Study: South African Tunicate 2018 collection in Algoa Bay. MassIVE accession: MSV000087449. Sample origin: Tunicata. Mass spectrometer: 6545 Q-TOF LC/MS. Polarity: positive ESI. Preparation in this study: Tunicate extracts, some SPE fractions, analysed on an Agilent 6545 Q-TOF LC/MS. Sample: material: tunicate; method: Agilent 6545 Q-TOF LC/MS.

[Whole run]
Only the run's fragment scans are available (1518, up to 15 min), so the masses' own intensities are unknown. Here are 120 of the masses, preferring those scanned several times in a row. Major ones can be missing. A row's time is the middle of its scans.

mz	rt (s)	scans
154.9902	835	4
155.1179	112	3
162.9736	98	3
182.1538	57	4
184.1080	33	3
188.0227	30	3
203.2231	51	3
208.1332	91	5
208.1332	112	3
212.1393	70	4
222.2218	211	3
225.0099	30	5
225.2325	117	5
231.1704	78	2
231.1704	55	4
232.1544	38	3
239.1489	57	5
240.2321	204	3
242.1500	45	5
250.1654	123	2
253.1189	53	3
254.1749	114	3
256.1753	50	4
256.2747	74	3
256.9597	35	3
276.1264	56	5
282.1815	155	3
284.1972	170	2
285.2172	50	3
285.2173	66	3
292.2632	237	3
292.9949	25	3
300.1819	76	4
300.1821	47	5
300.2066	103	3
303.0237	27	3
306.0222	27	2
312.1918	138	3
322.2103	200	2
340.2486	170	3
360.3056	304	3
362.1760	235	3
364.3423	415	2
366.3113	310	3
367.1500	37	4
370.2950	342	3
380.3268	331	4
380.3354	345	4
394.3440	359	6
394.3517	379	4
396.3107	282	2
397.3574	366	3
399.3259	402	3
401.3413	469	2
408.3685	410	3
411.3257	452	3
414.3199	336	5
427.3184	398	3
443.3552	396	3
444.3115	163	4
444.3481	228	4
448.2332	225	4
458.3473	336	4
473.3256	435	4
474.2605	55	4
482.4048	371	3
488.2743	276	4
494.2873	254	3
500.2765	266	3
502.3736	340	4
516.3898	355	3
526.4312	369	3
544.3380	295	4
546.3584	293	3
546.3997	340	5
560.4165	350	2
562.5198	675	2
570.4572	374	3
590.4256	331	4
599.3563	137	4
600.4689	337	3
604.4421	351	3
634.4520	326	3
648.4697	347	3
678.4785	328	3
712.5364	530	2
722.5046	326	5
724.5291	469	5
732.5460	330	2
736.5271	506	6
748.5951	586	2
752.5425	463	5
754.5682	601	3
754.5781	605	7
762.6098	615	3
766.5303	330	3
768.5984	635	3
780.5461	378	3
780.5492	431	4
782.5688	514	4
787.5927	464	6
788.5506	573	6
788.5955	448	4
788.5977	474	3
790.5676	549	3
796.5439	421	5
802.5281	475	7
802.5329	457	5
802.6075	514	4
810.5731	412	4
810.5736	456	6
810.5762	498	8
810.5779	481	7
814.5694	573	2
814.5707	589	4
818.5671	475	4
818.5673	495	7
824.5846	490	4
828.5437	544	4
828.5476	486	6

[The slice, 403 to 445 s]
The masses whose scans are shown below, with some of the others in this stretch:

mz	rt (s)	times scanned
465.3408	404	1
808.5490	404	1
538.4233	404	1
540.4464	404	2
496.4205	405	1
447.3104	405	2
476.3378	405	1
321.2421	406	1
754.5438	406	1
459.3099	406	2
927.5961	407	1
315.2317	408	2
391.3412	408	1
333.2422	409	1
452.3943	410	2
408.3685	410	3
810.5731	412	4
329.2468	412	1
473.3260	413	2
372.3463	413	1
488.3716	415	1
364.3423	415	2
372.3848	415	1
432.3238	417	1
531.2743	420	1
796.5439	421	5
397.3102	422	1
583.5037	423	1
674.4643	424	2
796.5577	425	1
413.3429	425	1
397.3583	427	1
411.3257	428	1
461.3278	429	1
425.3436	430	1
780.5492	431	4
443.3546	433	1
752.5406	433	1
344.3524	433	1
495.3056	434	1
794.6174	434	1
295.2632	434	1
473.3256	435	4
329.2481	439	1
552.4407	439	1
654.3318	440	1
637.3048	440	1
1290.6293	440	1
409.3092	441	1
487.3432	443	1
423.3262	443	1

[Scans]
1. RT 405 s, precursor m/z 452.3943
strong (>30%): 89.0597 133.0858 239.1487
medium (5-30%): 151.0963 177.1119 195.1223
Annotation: [M+NH4]+ of C24H50O6; probably CCCCCCCCCCCCCCOCCOCCOCCOCCOCCO or a near isomer.
Fragment ions:
151.0963 C6H15O4+
195.1223 C8H19O5+
239.1487 C10H23O6+

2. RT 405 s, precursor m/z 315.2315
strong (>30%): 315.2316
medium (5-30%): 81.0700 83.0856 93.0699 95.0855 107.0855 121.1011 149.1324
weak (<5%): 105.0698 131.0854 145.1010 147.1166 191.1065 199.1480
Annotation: Ion formula C21H31O2+; adduct and structure open.
Fragment ions:
81.0700 C6H9+
83.0856 C6H11+
93.0699 C7H9+
95.0855 C7H11+
105.0698 C8H9+
107.0855 C8H11+
121.1011 C9H13+ (C12H18O2 lost)
131.0854 C10H11+ (C11H20O2 lost)
145.1010 C11H13+ (C10H18O2 lost)
147.1166 C11H15+ (C10H16O2 lost)
149.1324 C11H17+ (C10H14O2 lost)
191.1065 C12H15O2+ (C9H16 lost)
199.1480 C15H19+ (C6H12O2 lost)
315.2316 C21H31O2+ precursor

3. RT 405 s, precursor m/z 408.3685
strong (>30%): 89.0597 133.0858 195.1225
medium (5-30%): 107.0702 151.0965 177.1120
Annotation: [M+NH4]+ of C22H46O5; a weak lead is 2-[2-[2-(2-tetradecoxyethoxy)ethoxy]ethoxy]ethanol, CCCCCCCCCCCCCCOCCOCCOCCOCCO or something close to it. Class: Organooxygen compounds.
Fragment ions:
107.0702 C4H11O3+
151.0965 C6H15O4+
195.1225 C8H19O5+

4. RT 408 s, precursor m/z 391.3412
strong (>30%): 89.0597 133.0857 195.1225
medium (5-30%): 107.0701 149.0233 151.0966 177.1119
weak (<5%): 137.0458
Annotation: Elutes with scan 3, and the two masses fit one molecule, C22H46O5, as [M+NH4]+ there and [M+H]+ here. [M+H]+ of C22H46O5; probably 2-[2-[2-(2-tetradecoxyethoxy)ethoxy]ethoxy]ethanol, CCCCCCCCCCCCCCOCCOCCOCCOCCO or a near isomer.
Fragment ions:
107.0701 C4H11O3+
151.0966 C6H15O4+
195.1225 C8H19O5+ (C14H28 lost)

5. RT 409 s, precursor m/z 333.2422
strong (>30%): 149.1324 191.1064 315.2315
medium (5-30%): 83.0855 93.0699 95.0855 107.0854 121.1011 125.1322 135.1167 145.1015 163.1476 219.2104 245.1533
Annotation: Ion formula C21H33O3+; adduct and structure open.
Ranked candidates for C21H32O3 [M+H]+:
0.32 Demethylincisterol A3, CC(C)C(C)C=CC(C)C1CCC2C3=CC(=O)OC3(O)CCC21C
0.05 Fusariumin C, CCC(C)C(C)C=CC(C)C1CCC2=C(C(=O)O)C(=O)CCC21C
0.63 something else
Fragment ions:
83.0855 C6H11+
93.0699 C7H9+
95.0855 C7H11+
107.0854 C8H11+
121.1011 C9H13+
125.1322 C9H17+
135.1167 C10H15+ (C11H18O3 lost)
145.1015 C11H13+ (C10H20O3 lost)
149.1324 C11H17+ (C10H16O3 lost)
163.1476 C12H19+ (C9H14O3 lost)
191.1064 C12H15O2+ (C9H18O lost)
219.2104 C16H27+ (C5H6O3 lost)
245.1533 C16H21O2+ (C5H12O lost)
315.2315 C21H31O2+ (H2O lost)

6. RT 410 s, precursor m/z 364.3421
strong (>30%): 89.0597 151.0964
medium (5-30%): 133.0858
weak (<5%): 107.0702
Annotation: [M+NH4]+ of C20H42O4; a weak lead is 2-[2-(2-tetradecoxyethoxy)ethoxy]ethanol, CCCCCCCCCCCCCCOCCOCCOCCO or something close to it.
Fragment ions:
107.0702 C4H11O3+
151.0964 C6H15O4+

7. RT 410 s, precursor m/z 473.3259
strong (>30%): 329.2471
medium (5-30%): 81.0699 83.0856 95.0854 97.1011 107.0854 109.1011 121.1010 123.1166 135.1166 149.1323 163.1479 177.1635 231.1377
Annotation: Likely formula C29H44O5 ([M+H]+, ion C29H45O5+).
Fragment ions:
81.0699 C6H9+
83.0856 C6H11+
95.0854 C7H11+
97.1011 C7H13+
107.0854 C8H11+
109.1011 C8H13+
121.1010 C9H13+
123.1166 C9H15+
135.1166 C10H15+
149.1323 C11H17+
163.1479 C12H19+
177.1635 C13H21+
231.1377 C15H19O2+
329.2471 C22H33O2+ (C7H12O3 lost)

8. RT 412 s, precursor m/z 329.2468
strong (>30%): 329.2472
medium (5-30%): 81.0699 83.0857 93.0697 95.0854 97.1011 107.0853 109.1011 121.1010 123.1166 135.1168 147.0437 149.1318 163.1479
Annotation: Ion formula C22H33O2+; adduct and structure open.
Fragment ions:
81.0699 C6H9+
83.0857 C6H11+
93.0697 C7H9+
95.0854 C7H11+
97.1011 C7H13+
107.0853 C8H11+
109.1011 C8H13+
121.1010 C9H13+
123.1166 C9H15+
135.1168 C10H15+ (C12H18O2 lost)
147.0437 C9H7O2+ (C13H26 lost)
149.1318 C11H17+ (C11H16O2 lost)
163.1479 C12H19+ (C10H14O2 lost)
329.2472 C22H33O2+ precursor

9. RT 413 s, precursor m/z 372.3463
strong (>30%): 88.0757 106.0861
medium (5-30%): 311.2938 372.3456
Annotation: [M+H]+ of C22H45NO3; probably N,N-bis(2-hydroxyethyl)octadecanamide, CCCCCCCCCCCCCCCCCC(=O)N(CCO)CCO or a near isomer. Class: Fatty Acyls.
Fragment ions:
88.0757 C4H10NO+
106.0861 C4H12NO2+
311.2938 C20H39O2+ (C2H7NO lost)
372.3456 C22H46NO3+ precursor

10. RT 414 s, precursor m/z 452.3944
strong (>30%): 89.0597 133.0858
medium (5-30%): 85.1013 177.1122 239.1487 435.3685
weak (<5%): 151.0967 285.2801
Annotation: [M+NH4]+ of C24H50O6; a weak lead is CCCCCCCCCCCCCCOCCOCCOCCOCCOCCO or something close to it.
Fragment ions:
85.1013 C6H13+
151.0967 C6H15O4+
239.1487 C10H23O6+
435.3685 C24H51O6+ (NH3 lost)

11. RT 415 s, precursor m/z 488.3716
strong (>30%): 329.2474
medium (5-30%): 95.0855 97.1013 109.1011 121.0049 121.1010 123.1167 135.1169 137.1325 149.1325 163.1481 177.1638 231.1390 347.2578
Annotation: Small ions: 163.1481 C12H19+, 149.1325 C11H17+, 137.1325 C10H17+, 135.1169 C10H15+, 123.1167 C9H15+, 121.1010 C9H13+, 109.1011 C8H13+, 97.1013 C7H13+, 95.0855 C7H11+. Ranked ion formulas (unconfirmed): C30H50NO4+ 0.23. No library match.

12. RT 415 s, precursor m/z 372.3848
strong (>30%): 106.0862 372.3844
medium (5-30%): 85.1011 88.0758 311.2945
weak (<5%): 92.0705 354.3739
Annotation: Ranked ion formulas (unconfirmed): C23H50NO2+ 0.82. The first would be C23H49NO2 as [M+H]+. Assuming C23H50NO2+: fragments: 354.3739 C23H48NO+, 106.0862 C4H12NO2+, 92.0705 C3H10NO2+, 88.0758 C4H10NO+, 85.1011 C6H13+. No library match.

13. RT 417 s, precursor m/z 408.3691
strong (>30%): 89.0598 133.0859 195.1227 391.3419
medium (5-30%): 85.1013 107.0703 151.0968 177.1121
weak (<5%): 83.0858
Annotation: Comes out with scan 4, and the two masses fit one molecule, C22H46O5, as [M+H]+ there and [M+NH4]+ here. [M+NH4]+ of C22H46O5; a weak lead is 2-[2-[2-(2-tetradecoxyethoxy)ethoxy]ethoxy]ethanol, CCCCCCCCCCCCCCOCCOCCOCCOCCO or something close to it. Class: Organooxygen compounds.
Fragment ions:
83.0858 C6H11+
85.1013 C6H13+
107.0703 C4H11O3+
151.0968 C6H15O4+
195.1227 C8H19O5+
391.3419 C22H47O5+ (NH3 lost)

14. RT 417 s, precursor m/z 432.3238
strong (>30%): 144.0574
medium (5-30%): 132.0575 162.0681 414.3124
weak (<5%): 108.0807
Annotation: Mass differences fit H2O to 414.3124. Ranked ion formulas (unconfirmed): C23H47NO4P+ 0.76; C24H47ClNO3+ 0.14; C25H42N3O3+ 0.10. The first would be C23H46NO4P as [M+H]+. Assuming C23H47NO4P+: assigned ions: 414.3124 C23H45NO3P+, 108.0807 C7H10N+. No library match.

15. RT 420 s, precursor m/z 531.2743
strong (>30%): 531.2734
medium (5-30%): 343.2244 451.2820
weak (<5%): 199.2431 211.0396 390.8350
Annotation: Ranked ion formulas (unconfirmed): C28H44NaO6S+ 0.15. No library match.

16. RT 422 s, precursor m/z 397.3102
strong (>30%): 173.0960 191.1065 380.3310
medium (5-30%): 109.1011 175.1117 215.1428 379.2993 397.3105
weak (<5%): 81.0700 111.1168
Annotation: Likely formula C27H40O2 ([M+H]+, ion C27H41O2+).
Ranked candidates for C27H40O2 [M+H]+:
0.13 CC(C)=CCCC(C)C1CCC2C3=C(CCC21C)C1(C)CCC(O)CC1=CC3=O (in silico)
0.87 something else
Fragment ions:
81.0700 C6H9+
109.1011 C8H13+
111.1168 C8H15+
173.0960 C12H13O+
175.1117 C12H15O+
191.1065 C12H15O2+
215.1428 C15H19O+ (C12H22O lost)
379.2993 C27H39O+ (H2O lost)
397.3105 C27H41O2+ precursor

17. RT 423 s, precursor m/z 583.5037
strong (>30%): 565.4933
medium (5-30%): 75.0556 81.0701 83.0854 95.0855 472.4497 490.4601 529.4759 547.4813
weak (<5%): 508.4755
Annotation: Ion formula probably C34H67N2O5+.
Fragment ions:
75.0556 C2H7N2O+
81.0701 C6H9+
83.0854 C6H11+
95.0855 C7H11+
472.4497 C32H58NO+
490.4601 C32H60NO2+ (C2H7NO3 lost)
547.4813 C34H63N2O3+ (2 H2O lost)
565.4933 C34H65N2O4+ (H2O lost)

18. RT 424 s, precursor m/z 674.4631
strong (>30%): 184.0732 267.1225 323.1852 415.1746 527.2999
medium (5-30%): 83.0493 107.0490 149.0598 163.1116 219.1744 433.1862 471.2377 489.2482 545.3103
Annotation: Small ions: 163.1116 C11H15O+, 107.0490 C7H7O+, 83.0493 C5H7O+. No confident formula. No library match.

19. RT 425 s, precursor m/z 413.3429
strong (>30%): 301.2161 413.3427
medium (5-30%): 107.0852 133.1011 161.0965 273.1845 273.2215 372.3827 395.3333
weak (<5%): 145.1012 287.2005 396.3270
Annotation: Likely formula C28H44O2 ([M+H]+, ion C28H45O2+).
Ranked candidates for C28H44O2 [M+H]+:
0.47 1alpha-hydroxyvitamin D2, C=C1C(=CC=C2CCCC3(C)C2CCC3C(C)C=CC(C)C(C)C)CC(O)CC1O
0.11 25-hydroxyvitamin D2, C=C1CCC(O)CC1=CC=C1CCCC2(C)C1CCC2C(C)C=CC(C)C(C)(C)O
0.04 zymosterol intermediate 1b, CC(C)=CCCC(C)C1CCC2C3=C(CCC21C)C1(C)CCC(O)C(C=O)C1CC3
0.38 something else
Fragment ions:
107.0852 C8H11+
133.1011 C10H13+
145.1012 C11H13+
161.0965 C11H13O+
273.1845 C18H25O2+ (C10H20 lost)
273.2215 C19H29O+ (C9H16O lost)
287.2005 C19H27O2+ (C9H18 lost)
301.2161 C20H29O2+ (C8H16 lost)
413.3427 C28H45O2+ precursor

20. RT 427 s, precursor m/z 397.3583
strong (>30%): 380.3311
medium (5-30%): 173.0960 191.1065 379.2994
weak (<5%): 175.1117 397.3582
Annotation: Ion formula probably C27H45N2+.
Fragment ions:
380.3311 C27H42N+ (NH3 lost)
397.3582 C27H45N2+ precursor

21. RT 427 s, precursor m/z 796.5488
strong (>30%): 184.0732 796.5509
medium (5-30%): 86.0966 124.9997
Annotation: Likely formula C44H78NO9P ([M+H]+, ion C44H79NO9P+).
Fragment ions:
86.0966 C5H12N+
124.9997 C2H6O4P+
184.0732 C5H15NO4P+
796.5509 C44H79NO9P+ precursor

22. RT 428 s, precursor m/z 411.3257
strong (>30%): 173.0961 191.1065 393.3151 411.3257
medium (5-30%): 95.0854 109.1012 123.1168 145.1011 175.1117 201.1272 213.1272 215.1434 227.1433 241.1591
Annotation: Ion formula C28H43O2+; adduct and structure open.
Fragment ions:
95.0854 C7H11+
109.1012 C8H13+
123.1168 C9H15+
145.1011 C11H13+
173.0961 C12H13O+
175.1117 C12H15O+
191.1065 C12H15O2+
201.1272 C14H17O+
213.1272 C15H17O+ (C13H26O lost)
215.1434 C15H19O+ (C13H24O lost)
227.1433 C16H19O+ (C12H24O lost)
241.1591 C17H21O+ (C11H22O lost)
393.3151 C28H41O+ (H2O lost)
411.3257 C28H43O2+ precursor

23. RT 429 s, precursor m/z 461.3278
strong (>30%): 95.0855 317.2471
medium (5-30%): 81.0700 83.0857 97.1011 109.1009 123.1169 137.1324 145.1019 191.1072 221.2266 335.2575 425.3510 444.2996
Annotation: Likely formula C28H44O5 ([M+H]+, ion C28H45O5+).
Ranked candidates for C28H44O5 [M+H]+:
0.37 Chaxine D, CC(C)C(C)CCC(C)C1CCC2C(=CC(=O)OC3(C)CCC(O)CC3=O)C(=O)CCC21C
0.63 something else
Fragment ions:
81.0700 C6H9+
83.0857 C6H11+
95.0855 C7H11+
97.1011 C7H13+
109.1009 C8H13+
123.1169 C9H15+
137.1324 C10H17+
145.1019 C11H13+
191.1072 C12H15O2+
221.2266 C16H29+
317.2471 C21H33O2+ (C7H12O3 lost)
335.2575 C21H35O3+ (C7H10O2 lost)

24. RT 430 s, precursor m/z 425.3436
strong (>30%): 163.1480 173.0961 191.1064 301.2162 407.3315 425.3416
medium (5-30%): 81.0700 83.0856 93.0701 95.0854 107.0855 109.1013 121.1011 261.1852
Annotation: Mass differences fit H2O to 407.3315. Small ions: 163.1480 C12H19+, 121.1011 C9H13+, 109.1013 C8H13+, 107.0855 C8H11+, 95.0854 C7H11+, 93.0701 C7H9+, 83.0856 C6H11+, 81.0700 C6H9+. No confident formula. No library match.

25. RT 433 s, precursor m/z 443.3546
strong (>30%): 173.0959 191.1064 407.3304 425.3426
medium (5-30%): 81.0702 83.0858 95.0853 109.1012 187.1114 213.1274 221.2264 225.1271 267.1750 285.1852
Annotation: Mass differences fit H2O to 425.3426. Small ions: 109.1012 C8H13+, 95.0853 C7H11+, 83.0858 C6H11+, 81.0702 C6H9+. No confident formula. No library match.

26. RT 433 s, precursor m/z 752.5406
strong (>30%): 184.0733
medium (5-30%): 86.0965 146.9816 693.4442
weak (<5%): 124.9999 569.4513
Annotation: Small ions: 86.0965 C5H12N+. Ranked ion formulas (unconfirmed): C37H80NNaO10P+ 0.10. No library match.

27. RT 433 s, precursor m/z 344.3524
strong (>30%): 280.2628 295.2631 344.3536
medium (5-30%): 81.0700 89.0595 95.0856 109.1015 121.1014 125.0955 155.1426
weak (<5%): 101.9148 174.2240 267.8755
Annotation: Small ions: 121.1014 C9H13+, 109.1015 C8H13+, 95.0856 C7H11+, 89.0595 C4H9O2+, 81.0700 C6H9+. No confident formula. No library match.

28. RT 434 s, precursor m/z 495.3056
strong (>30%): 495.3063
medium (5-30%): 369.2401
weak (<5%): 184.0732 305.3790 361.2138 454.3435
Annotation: Ion formula probably C29H44NaO5+. This ion alone may not settle the call.
Fragment ions:
361.2138 C23H30NaO2+ (C6H14O3 lost)
369.2401 C22H34NaO3+ (C7H10O2 lost)
495.3063 C29H44NaO5+ precursor

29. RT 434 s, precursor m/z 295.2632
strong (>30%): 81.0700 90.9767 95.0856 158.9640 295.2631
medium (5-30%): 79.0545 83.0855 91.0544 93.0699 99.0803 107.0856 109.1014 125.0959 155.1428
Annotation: Ion formula C19H35O2+; adduct and structure open.
Fragment ions:
79.0545 C6H7+
81.0700 C6H9+
83.0855 C6H11+
91.0544 C7H7+
93.0699 C7H9+
95.0856 C7H11+
99.0803 C6H11O+ (C13H24O lost)
107.0856 C8H11+ (C11H24O2 lost)
109.1014 C8H13+ (C11H22O2 lost)
125.0959 C8H13O+ (C11H22O lost)
155.1428 C10H19O+ (C9H16O lost)
295.2631 C19H35O2+ precursor

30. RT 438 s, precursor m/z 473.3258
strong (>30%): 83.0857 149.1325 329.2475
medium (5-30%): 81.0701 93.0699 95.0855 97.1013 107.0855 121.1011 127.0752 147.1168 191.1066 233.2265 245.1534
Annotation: Ion formula C29H45O5+; adduct and structure open.
Fragment ions:
81.0701 C6H9+
83.0857 C6H11+
93.0699 C7H9+
95.0855 C7H11+
97.1013 C7H13+
107.0855 C8H11+
121.1011 C9H13+
127.0752 C7H11O2+
147.1168 C11H15+
149.1325 C11H17+
191.1066 C12H15O2+
233.2265 C17H29+
245.1534 C16H21O2+
329.2475 C22H33O2+ (C7H12O3 lost)

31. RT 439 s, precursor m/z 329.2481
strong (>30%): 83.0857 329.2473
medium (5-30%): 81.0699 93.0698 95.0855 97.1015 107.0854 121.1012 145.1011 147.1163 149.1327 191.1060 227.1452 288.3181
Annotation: Ion formula probably C22H33O2+.
Fragment ions:
81.0699 C6H9+
83.0857 C6H11+
93.0698 C7H9+
95.0855 C7H11+
97.1015 C7H13+
107.0854 C8H11+
121.1012 C9H13+
145.1011 C11H13+ (C11H20O2 lost)
147.1163 C11H15+ (C11H18O2 lost)
149.1327 C11H17+ (C11H16O2 lost)
191.1060 C12H15O2+ (C10H18 lost)
329.2473 C22H33O2+ precursor

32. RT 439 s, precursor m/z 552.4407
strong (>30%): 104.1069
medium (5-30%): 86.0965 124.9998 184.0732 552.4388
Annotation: Tentatively the lipid LPC O-21:0 (C29H62NO6P, [M+H]+).
Fragment ions:
86.0965 C5H12N+
104.1069 C5H14NO+
124.9998 C2H6O4P+
184.0732 C5H15NO4P+
552.4388 C29H63NO6P+ precursor

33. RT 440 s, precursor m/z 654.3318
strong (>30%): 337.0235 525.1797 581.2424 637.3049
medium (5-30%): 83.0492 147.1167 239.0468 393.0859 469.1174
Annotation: [M+NH4]+ of C33H50O8P2; best candidate, uncertain: CC(C)(C)c1ccc(OP2(=O)OCC3(CO2)COP(=O)(Oc2ccc(C(C)(C)C)cc2C(C)(C)C)OC3)c(C(C)(C)C)c1. Class: Organic phosphoric acids and derivatives.
Ranked candidates for C33H50O8P2 [M+NH4]+:
0.66 CC(C)(C)c1ccc(OP2(=O)OCC3(CO2)COP(=O)(Oc2ccc(C(C)(C)C)cc2C(C)(C)C)OC3)c(C(C)(C)C)c1
0.34 something else
Fragment ions:
83.0492 C5H7O+
147.1167 C11H15+
239.0468 C11H12O4P+
337.0235 C11H15O8P2+
393.0859 C15H23O8P2+
469.1174 C21H27O8P2+ (C12H27N lost)
525.1797 C25H35O8P2+ (C8H19N lost)
581.2424 C29H43O8P2+ (C4H11N lost)
637.3049 C33H51O8P2+ (NH3 lost)

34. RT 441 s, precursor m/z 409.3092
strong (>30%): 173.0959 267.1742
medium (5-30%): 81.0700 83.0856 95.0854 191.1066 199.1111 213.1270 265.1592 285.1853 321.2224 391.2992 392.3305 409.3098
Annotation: Ion formula C28H41O2+; adduct and structure open.
Fragment ions:
81.0700 C6H9+
83.0856 C6H11+
95.0854 C7H11+
173.0959 C12H13O+
191.1066 C12H15O2+
199.1111 C14H15O+
213.1270 C15H17O+ (C13H24O lost)
265.1592 C19H21O+ (C9H20O lost)
267.1742 C19H23O+ (C9H18O lost)
285.1853 C19H25O2+ (C9H16 lost)
321.2224 C23H29O+ (C5H12O lost)
391.2992 C28H39O+ (H2O lost)
409.3098 C28H41O2+ precursor

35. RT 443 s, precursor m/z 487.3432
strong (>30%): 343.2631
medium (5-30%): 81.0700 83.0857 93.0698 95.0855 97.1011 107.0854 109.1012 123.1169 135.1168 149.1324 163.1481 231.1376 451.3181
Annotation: Small ions: 163.1481 C12H19+, 149.1324 C11H17+, 135.1168 C10H15+, 123.1169 C9H15+, 109.1012 C8H13+, 107.0854 C8H11+, 97.1011 C7H13+, 95.0855 C7H11+, 93.0698 C7H9+, 83.0857 C6H11+, 81.0700 C6H9+. Ranked ion formulas (unconfirmed): C30H47O5+ 0.45. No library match.

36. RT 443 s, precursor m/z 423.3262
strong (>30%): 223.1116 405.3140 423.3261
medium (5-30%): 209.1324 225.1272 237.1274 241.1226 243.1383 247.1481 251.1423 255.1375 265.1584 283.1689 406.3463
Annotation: Ion formula probably C29H43O2+.
Fragment ions:
209.1324 C16H17+
223.1116 C16H15O+
225.1272 C16H17O+ (C13H26O lost)
237.1274 C17H17O+ (C12H26O lost)
241.1226 C16H17O2+ (C13H26 lost)
243.1383 C16H19O2+ (C13H24 lost)
251.1423 C18H19O+ (C11H24O lost)
255.1375 C17H19O2+ (C12H24 lost)
265.1584 C19H21O+ (C10H22O lost)
283.1689 C19H23O2+ (C10H20 lost)
405.3140 C29H41O+ (H2O lost)
423.3261 C29H43O2+ precursor

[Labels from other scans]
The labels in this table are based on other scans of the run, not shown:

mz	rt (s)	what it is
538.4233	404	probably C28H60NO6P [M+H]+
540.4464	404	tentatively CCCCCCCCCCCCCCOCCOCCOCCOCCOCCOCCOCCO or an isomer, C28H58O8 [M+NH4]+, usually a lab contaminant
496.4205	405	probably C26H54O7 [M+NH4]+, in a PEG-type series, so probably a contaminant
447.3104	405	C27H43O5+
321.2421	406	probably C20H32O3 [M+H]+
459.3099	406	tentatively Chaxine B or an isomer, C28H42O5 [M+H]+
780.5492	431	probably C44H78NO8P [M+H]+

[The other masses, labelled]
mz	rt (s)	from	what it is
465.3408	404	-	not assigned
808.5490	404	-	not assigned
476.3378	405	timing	probably [M+NH4]+ of the molecule that gives 459.3099 (tentatively Chaxine B or an isomer)
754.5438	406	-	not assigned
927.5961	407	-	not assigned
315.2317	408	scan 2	C21H31O2+
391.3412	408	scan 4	likely 2-[2-[2-(2-tetradecoxyethoxy)ethoxy]ethoxy]ethanol or an isomer, C22H46O5 [M+H]+, usually a lab contaminant
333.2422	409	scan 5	C21H33O3+
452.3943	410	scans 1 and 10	likely CCCCCCCCCCCCCCOCCOCCOCCOCCOCCO or an isomer, C24H50O6 [M+NH4]+, usually a lab contaminant
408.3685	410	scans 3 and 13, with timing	probably [M+NH4]+ of the molecule that gives 391.3412 (C22H46O5), usually a lab contaminant
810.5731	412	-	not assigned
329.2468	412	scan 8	C22H33O2+
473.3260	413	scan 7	probably C29H44O5 [M+H]+
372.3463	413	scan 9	likely N,N-bis(2-hydroxyethyl)octadecanamide or an isomer, C22H45NO3 [M+H]+, usually a lab contaminant
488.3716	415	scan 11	not assigned
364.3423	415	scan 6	tentatively 2-[2-(2-tetradecoxyethoxy)ethoxy]ethanol or an isomer, C20H42O4 [M+NH4]+, usually a lab contaminant
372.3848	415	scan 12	not assigned
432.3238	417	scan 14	not assigned
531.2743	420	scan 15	not assigned
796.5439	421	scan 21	probably C44H78NO9P [M+H]+
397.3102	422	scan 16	probably C27H40O2 [M+H]+
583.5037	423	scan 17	tentatively C34H67N2O5+
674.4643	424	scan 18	not assigned
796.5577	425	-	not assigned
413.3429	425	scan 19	probably C28H44O2 [M+H]+
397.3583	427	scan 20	tentatively C27H45N2+
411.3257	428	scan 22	C28H43O2+
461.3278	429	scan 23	probably C28H44O5 [M+H]+
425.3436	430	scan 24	not assigned
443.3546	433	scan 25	not assigned
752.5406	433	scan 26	not assigned
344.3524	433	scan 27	not assigned
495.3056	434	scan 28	tentatively C29H44NaO5+
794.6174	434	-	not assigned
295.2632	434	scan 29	C19H35O2+
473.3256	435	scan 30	C29H45O5+
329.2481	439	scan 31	tentatively C22H33O2+
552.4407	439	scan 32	tentatively LPC O-21:0, C29H62NO6P [M+H]+
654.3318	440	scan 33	tentatively CC(C)(C)c1ccc(OP2(=O)OCC3(CO2)COP(=O)(Oc2ccc(C(C)(C)C)cc2C(C)(C)C)OC3)c(C(C)(C)C)c1, C33H50O8P2 [M+NH4]+, usually a lab contaminant
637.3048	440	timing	probably [M+H]+ of the molecule that gives 654.3318 (C33H50O8P2), usually a lab contaminant
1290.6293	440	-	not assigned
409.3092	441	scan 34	C28H41O2+
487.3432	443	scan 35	not assigned
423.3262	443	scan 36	tentatively C29H43O2+

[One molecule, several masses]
- At 406 s, 2 masses probably come from one molecule, tentatively Chaxine B or an isomer (C28H42O5): 459.3099 [M+H]+ and 476.3378 [M+NH4]+.
- At 408 s, 2 masses probably come from one molecule, likely 2-[2-[2-(2-tetradecoxyethoxy)ethoxy]ethoxy]ethanol or an isomer (C22H46O5), usually a lab contaminant: 391.3412 [M+H]+ and 408.3685 [M+NH4]+.
- At 440 s, 2 masses probably come from one molecule, tentatively CC(C)(C)c1ccc(OP2(=O)OCC3(CO2)COP(=O)(Oc2ccc(C(C)(C)C)cc2C(C)(C)C)OC3)c(C(C)(C)C)c1 (C33H50O8P2), usually a lab contaminant: 654.3318 [M+NH4]+ and 637.3048 [M+H]+.